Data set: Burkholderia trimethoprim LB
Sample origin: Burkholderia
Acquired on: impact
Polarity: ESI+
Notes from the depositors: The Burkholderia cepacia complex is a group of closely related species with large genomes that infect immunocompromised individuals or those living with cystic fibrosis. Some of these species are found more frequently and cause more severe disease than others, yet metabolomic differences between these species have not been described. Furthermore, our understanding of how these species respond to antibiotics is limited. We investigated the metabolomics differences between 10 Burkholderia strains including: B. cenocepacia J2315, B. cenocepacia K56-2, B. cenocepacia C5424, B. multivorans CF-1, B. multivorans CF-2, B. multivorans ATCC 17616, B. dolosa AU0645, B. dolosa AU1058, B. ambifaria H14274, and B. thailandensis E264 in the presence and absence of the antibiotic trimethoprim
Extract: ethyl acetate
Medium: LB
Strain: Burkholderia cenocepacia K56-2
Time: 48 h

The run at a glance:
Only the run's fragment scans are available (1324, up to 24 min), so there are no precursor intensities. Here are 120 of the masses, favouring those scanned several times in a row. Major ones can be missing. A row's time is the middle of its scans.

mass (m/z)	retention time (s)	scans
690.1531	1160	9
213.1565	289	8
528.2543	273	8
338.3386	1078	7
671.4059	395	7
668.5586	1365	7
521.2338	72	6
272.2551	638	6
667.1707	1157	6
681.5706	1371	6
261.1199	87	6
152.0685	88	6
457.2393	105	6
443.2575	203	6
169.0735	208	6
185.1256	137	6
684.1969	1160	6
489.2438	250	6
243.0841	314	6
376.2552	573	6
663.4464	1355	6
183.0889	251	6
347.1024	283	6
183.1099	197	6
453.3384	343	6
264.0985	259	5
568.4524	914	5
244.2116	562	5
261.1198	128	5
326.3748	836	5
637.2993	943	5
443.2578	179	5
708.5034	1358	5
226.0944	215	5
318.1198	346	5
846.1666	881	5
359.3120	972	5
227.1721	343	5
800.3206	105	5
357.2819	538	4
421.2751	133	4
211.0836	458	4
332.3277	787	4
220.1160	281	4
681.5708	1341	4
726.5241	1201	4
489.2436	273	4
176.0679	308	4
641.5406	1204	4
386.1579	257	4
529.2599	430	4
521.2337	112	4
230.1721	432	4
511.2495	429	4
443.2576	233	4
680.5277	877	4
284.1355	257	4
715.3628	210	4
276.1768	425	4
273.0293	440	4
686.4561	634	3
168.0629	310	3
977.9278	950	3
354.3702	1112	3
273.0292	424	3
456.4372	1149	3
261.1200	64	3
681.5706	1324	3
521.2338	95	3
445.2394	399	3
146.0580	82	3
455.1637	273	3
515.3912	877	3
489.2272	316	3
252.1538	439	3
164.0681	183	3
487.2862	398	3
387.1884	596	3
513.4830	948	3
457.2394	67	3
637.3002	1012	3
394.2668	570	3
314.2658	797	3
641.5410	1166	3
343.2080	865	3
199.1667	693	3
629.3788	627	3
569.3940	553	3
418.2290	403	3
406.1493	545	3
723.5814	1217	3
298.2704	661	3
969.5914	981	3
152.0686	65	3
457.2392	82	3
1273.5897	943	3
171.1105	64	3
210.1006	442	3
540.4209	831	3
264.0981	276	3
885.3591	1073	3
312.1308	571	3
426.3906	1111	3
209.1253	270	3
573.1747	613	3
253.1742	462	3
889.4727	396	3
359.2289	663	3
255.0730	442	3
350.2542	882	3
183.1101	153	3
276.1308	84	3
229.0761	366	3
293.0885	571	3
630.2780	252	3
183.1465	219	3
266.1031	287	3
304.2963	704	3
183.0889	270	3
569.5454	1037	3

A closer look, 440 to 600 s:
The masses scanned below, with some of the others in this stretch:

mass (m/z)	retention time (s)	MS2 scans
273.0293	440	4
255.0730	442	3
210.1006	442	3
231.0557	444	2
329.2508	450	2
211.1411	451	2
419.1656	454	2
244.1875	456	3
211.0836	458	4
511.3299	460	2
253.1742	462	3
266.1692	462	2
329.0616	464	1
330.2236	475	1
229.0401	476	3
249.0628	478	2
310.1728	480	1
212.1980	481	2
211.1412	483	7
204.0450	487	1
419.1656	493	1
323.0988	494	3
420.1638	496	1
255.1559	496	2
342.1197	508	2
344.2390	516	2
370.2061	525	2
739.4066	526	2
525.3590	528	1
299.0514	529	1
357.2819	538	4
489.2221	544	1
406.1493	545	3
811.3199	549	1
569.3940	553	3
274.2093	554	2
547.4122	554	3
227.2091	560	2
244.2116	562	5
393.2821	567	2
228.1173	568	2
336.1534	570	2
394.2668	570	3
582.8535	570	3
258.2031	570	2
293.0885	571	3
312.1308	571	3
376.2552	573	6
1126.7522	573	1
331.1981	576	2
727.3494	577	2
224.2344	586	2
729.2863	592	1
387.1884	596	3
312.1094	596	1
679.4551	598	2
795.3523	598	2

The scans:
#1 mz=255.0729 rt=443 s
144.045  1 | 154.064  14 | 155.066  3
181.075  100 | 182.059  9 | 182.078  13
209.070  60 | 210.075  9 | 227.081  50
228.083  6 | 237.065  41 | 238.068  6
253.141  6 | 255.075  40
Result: Candidate ion formulas, none certain: C12H12N2NaO3+ 0.18; C8H16ClN2O5+ 0.09.

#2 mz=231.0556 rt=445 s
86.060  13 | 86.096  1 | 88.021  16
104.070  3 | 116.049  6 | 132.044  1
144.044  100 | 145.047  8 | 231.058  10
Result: [M+H]+ of C12H10N2OS; best candidate, uncertain: 3-(4,5-dihydro-1,3-thiazole-2-carbonyl)-1H-indole, O=C(C1=NCCS1)c1c[nH]c2ccccc12. Likely class: Indoles and derivatives.
Ranked candidates for C12H10N2OS [M+H]+:
- 3-(4,5-dihydro-1,3-thiazole-2-carbonyl)-1H-indole, O=C(C1=NCCS1)c1c[nH]c2ccccc12 (56%)
- something else (44%)

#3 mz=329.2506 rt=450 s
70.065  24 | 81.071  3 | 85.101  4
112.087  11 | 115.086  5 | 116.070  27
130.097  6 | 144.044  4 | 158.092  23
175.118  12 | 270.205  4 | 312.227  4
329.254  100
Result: Assigned product ions: 158.092 C6H12N3O2+, 116.070 C5H10NO2+, 70.065 C4H8N+. Likely formula C16H32N4O3 ([M+H]+, ion C16H33N4O3+).

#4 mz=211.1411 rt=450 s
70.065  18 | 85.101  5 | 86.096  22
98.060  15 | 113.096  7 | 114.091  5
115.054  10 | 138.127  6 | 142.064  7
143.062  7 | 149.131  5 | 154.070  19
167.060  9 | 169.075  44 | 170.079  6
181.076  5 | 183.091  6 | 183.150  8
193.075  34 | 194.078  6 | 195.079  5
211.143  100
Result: By mass alone: 86.096 C5H12N+, 85.101 C6H13+, 70.065 C4H8N+. Possible markers: 86.096 (leucine or isoleucine immonium), 70.065 (proline immonium).

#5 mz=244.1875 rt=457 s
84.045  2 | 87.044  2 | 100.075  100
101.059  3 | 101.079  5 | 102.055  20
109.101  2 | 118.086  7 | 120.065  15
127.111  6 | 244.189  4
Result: Likely formula C13H25NO3 ([M+H]+, ion C13H26NO3+).

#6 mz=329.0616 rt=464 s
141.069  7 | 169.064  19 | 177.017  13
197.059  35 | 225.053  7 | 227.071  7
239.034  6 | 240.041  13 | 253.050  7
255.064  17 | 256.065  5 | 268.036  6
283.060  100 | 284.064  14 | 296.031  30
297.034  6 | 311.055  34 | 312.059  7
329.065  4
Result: Candidate ion formulas, none certain: C15H14NaO7+ 0.73. Top candidate: [M+Na]+ of C15H14O7.

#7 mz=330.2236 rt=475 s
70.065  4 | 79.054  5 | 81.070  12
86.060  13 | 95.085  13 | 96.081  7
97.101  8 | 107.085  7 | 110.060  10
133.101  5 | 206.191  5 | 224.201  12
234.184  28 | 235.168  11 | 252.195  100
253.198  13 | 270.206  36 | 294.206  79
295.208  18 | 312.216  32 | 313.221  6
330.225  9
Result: Candidate ion formulas, none certain: C15H33NNaO5+ 0.09. By mass alone: 97.101 C7H13+, 96.081 C6H10N+, 86.060 C4H8NO+, 81.070 C6H9+, 79.054 C6H7+.

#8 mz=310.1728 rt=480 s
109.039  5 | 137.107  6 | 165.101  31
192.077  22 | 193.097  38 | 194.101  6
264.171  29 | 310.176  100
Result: Likely formula C15H23N3O4 ([M+H]+, ion C15H24N3O4+). Likely class: Carboxylic acids and derivatives. A better scan would help confirm this.

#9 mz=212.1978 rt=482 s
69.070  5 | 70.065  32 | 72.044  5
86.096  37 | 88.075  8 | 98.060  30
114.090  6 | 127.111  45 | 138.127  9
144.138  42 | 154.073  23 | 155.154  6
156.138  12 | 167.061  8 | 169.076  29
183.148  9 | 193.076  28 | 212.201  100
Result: By mass alone: 155.154 C9H19N2+.

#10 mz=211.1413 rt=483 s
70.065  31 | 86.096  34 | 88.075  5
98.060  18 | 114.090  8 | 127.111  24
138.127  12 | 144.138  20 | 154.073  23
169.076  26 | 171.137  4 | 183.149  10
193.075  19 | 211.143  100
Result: Assigned product ions: 144.138 C8H18NO+, 127.111 C8H15O+, 86.096 C5H12N+, 70.065 C4H8N+. Tentatively Cyclo(proline-leucine), CC(C)CC1NC(=O)C2CCCN2C1=O or a related isomer (C11H18N2O2, [M+H]+). Likely class: Carboxylic acids and derivatives.

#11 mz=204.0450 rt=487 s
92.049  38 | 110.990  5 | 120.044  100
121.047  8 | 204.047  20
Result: Fragment formulas: 120.044 C7H6NO+, 110.990 C5H3OS+, 92.049 C6H6N+. Tentative composition C11H10NOS+.

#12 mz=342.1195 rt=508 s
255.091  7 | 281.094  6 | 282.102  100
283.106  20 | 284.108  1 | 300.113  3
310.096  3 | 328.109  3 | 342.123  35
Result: Tentatively COC(=O)c1cc2c([nH]c3ccccc32)c(-c2c[nH]c3ccccc23)n1 or a related isomer (C21H15N3O2, [M+H]+).
Ranked candidates for C21H15N3O2 [M+H]+:
- COC(=O)c1cc2c([nH]c3ccccc32)c(-c2c[nH]c3ccccc23)n1 (42%)
- COC(=O)c1cc2c([nH]c3ccccc32)c(-c2cc3ccccc3[nH]2)n1 (17%)
- something else (41%)

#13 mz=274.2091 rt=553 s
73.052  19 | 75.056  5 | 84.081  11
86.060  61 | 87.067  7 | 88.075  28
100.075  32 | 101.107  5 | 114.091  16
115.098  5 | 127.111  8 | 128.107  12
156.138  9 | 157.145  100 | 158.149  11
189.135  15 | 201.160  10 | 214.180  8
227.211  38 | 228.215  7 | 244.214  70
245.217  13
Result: [M+H]+ of C13H27N3O3, probably Fragin, CCCCCCCC(=O)NCC(C(C)C)[N+]([O-])=NO. Likely class: Organonitrogen compounds.
Ranked candidates for C13H27N3O3 [M+H]+:
- Fragin, CCCCCCCC(=O)NCC(C(C)C)[N+]([O-])=NO (83%)
- something else (17%)

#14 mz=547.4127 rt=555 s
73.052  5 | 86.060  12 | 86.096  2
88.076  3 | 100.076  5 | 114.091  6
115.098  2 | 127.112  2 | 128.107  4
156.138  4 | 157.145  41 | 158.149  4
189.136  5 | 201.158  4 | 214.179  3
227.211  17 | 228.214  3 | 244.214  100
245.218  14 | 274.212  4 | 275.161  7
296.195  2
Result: Elutes with scan 13, and the two masses fit one molecule, C13H27N3O3, as [M+H]+ there and [2M+H]+ here. So this ion is probably C26H55N6O6+.

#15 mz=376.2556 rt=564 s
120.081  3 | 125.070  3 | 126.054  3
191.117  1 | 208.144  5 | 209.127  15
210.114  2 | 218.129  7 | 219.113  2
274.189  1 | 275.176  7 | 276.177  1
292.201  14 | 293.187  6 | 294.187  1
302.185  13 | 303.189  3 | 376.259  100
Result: [M+H]+ of C21H33N3O3, probably CC(C)(C)C(=O)Nc1cc(NC(=O)C(C)(C)C)cc(NC(=O)C(C)(C)C)c1. Likely class: Benzene and substituted derivatives.
Ranked candidates for C21H33N3O3 [M+H]+:
- CC(C)(C)C(=O)Nc1cc(NC(=O)C(C)(C)C)cc(NC(=O)C(C)(C)C)c1 (71%)
- something else (29%)

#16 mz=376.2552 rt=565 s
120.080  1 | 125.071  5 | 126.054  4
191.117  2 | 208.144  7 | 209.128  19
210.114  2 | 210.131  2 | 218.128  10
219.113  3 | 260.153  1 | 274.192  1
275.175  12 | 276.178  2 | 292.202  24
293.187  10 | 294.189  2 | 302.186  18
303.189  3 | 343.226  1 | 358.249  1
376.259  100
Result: [M+H]+ of C21H33N3O3, probably CC(C)(C)C(=O)Nc1cc(NC(=O)C(C)(C)C)cc(NC(=O)C(C)(C)C)c1. Likely class: Benzene and substituted derivatives.
Ranked candidates for C21H33N3O3 [M+H]+:
- CC(C)(C)C(=O)Nc1cc(NC(=O)C(C)(C)C)cc(NC(=O)C(C)(C)C)c1 (71%)
- something else (29%)

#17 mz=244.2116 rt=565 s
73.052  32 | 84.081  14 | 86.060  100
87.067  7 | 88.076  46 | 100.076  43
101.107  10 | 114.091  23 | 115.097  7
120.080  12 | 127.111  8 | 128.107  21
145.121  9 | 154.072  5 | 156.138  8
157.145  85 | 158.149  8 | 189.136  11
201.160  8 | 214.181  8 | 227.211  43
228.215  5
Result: By mass alone: 101.107 C5H13N2+.

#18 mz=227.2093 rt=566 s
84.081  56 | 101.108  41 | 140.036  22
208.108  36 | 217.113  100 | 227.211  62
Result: The ion is C13H27N2O+. A better scan would help confirm this.

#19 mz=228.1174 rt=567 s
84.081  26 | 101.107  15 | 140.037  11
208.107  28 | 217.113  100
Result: By mass alone: 101.107 C5H13N2+, 84.081 C5H10N+. Possible markers: 84.081 (lysine or pipecolate immonium).

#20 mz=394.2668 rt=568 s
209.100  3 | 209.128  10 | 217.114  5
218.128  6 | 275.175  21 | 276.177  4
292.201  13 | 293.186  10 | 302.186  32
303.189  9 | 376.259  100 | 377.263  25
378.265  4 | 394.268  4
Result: Assigned ions: 376.259 C21H34N3O3+, 292.201 C16H26N3O2+, 275.175 C16H23N2O2+. Likely formula C21H35N3O4 ([M+H]+, ion C21H36N3O4+).
Ranked candidates for C21H35N3O4 [M+H]+:
- CC(C)(C)C(=O)NCC1OC(Cc2cc(CN3CCCCC3)on2)CCC1O (in silico) (10%)
- something else (90%)

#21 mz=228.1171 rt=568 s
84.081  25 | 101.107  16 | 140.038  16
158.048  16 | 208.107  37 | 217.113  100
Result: By mass alone: 101.107 C5H13N2+, 84.081 C5H10N+. Possible markers: 84.081 (lysine or pipecolate immonium).

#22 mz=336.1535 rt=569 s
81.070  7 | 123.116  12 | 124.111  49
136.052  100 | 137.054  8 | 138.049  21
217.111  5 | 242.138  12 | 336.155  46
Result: Tentative composition C15H27ClNO5+.
Ranked candidates for C15H26ClNO5 [M+H]+:
- CC1(C)CC(OC(=O)CCC(=O)O)CC(C)(C)N1OCCCl (in silico) (15%)
- something else (85%)

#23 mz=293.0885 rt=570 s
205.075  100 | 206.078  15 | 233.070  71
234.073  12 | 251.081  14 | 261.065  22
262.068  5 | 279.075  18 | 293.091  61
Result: Peaks explained: 279.075 C16H11N2O3+, 261.065 C16H9N2O2+, 233.070 C15H9N2O+, 205.075 C14H9N2+. Likely formula C17H12N2O3 ([M+H]+, ion C17H13N2O3+).

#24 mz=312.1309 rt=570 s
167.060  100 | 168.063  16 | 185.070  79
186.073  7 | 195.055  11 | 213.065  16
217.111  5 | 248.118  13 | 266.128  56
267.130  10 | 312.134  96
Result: [M+H]+ of C17H17N3O3; best candidate, uncertain: CC(C)C(NC(=O)c1cc2c(cn1)[nH]c1ccccc12)C(=O)O.
Ranked candidates for C17H17N3O3 [M+H]+:
- CC(C)C(NC(=O)c1cc2c(cn1)[nH]c1ccccc12)C(=O)O (58%)
- CC(C)C(NC(=O)c1nccc2c1[nH]c1ccccc12)C(=O)O (in silico) (5%)
- something else (37%)

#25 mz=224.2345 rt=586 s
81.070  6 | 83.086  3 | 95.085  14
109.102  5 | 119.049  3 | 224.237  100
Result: The ion is C15H30N+.

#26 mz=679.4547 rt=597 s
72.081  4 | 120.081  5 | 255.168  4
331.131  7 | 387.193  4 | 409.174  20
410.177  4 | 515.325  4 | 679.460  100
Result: By mass alone: 120.081 C8H10N+, 72.081 C4H10N+. Possible markers: 120.081 (phenylalanine immonium).

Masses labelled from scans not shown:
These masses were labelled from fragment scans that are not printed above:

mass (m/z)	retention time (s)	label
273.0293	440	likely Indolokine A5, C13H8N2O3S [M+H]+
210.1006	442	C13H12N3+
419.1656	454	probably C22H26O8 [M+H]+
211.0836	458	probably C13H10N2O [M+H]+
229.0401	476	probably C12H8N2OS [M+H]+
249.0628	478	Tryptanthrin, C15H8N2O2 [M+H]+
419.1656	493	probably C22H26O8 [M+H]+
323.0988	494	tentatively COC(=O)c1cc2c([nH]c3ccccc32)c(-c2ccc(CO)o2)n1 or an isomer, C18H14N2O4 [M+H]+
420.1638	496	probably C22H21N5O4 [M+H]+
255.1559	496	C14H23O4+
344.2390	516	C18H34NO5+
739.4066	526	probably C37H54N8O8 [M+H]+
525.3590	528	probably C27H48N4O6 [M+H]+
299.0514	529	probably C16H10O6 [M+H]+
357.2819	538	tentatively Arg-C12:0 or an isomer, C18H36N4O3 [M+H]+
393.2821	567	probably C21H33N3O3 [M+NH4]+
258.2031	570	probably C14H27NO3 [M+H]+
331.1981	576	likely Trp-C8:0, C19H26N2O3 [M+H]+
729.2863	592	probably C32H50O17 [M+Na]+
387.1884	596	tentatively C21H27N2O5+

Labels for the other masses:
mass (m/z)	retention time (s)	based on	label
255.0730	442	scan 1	unlabelled
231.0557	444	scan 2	tentatively 3-(4,5-dihydro-1,3-thiazole-2-carbonyl)-1H-indole, C12H10N2OS [M+H]+
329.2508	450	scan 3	probably C16H32N4O3 [M+H]+
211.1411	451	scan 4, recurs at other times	unlabelled (perhaps background, or a peak's tail)
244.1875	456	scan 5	probably C13H25NO3 [M+H]+
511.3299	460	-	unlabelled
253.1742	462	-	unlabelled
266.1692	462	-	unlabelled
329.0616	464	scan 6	unlabelled
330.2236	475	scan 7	unlabelled
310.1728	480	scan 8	probably C15H23N3O4 [M+H]+
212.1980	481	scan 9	unlabelled
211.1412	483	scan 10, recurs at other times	tentatively Cyclo(proline-leucine) or an isomer, C11H18N2O2 [M+H]+ (perhaps background, or a peak's tail)
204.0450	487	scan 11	tentatively C11H10NOS+
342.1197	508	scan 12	tentatively COC(=O)c1cc2c([nH]c3ccccc32)c(-c2c[nH]c3ccccc23)n1 or an isomer, C21H15N3O2 [M+H]+
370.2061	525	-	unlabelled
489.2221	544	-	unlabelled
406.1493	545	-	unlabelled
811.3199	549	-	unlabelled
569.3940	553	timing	probably [2M+Na]+ of the molecule that gives 274.2093 (likely Fragin)
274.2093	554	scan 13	likely Fragin, C13H27N3O3 [M+H]+
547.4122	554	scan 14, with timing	probably [2M+H]+ of the molecule that gives 274.2093 (likely Fragin)
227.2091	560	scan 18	probably C13H27N2O+
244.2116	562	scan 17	unlabelled
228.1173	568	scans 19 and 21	unlabelled
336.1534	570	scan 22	tentatively C15H27ClNO5+
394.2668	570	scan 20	probably C21H35N3O4 [M+H]+
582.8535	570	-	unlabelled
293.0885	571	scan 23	probably C17H12N2O3 [M+H]+
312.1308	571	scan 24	tentatively CC(C)C(NC(=O)c1cc2c(cn1)[nH]c1ccccc12)C(=O)O, C17H17N3O3 [M+H]+
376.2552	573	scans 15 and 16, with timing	likely CC(C)(C)C(=O)Nc1cc(NC(=O)C(C)(C)C)cc(NC(=O)C(C)(C)C)c1, C21H33N3O3 [M+H]+, usually a lab contaminant, though it may just be [M+H-H2O]+ of the molecule that gives 394.2668 (C21H35N3O4)
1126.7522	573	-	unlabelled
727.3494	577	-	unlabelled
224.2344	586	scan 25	C15H30N+
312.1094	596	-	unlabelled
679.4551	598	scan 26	unlabelled
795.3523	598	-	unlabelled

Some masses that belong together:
- At 554 s, 3 masses probably come from one molecule, likely Fragin (C13H27N3O3): 274.2093 [M+H]+, 547.4122 [2M+H]+ and 569.3940 [2M+Na]+.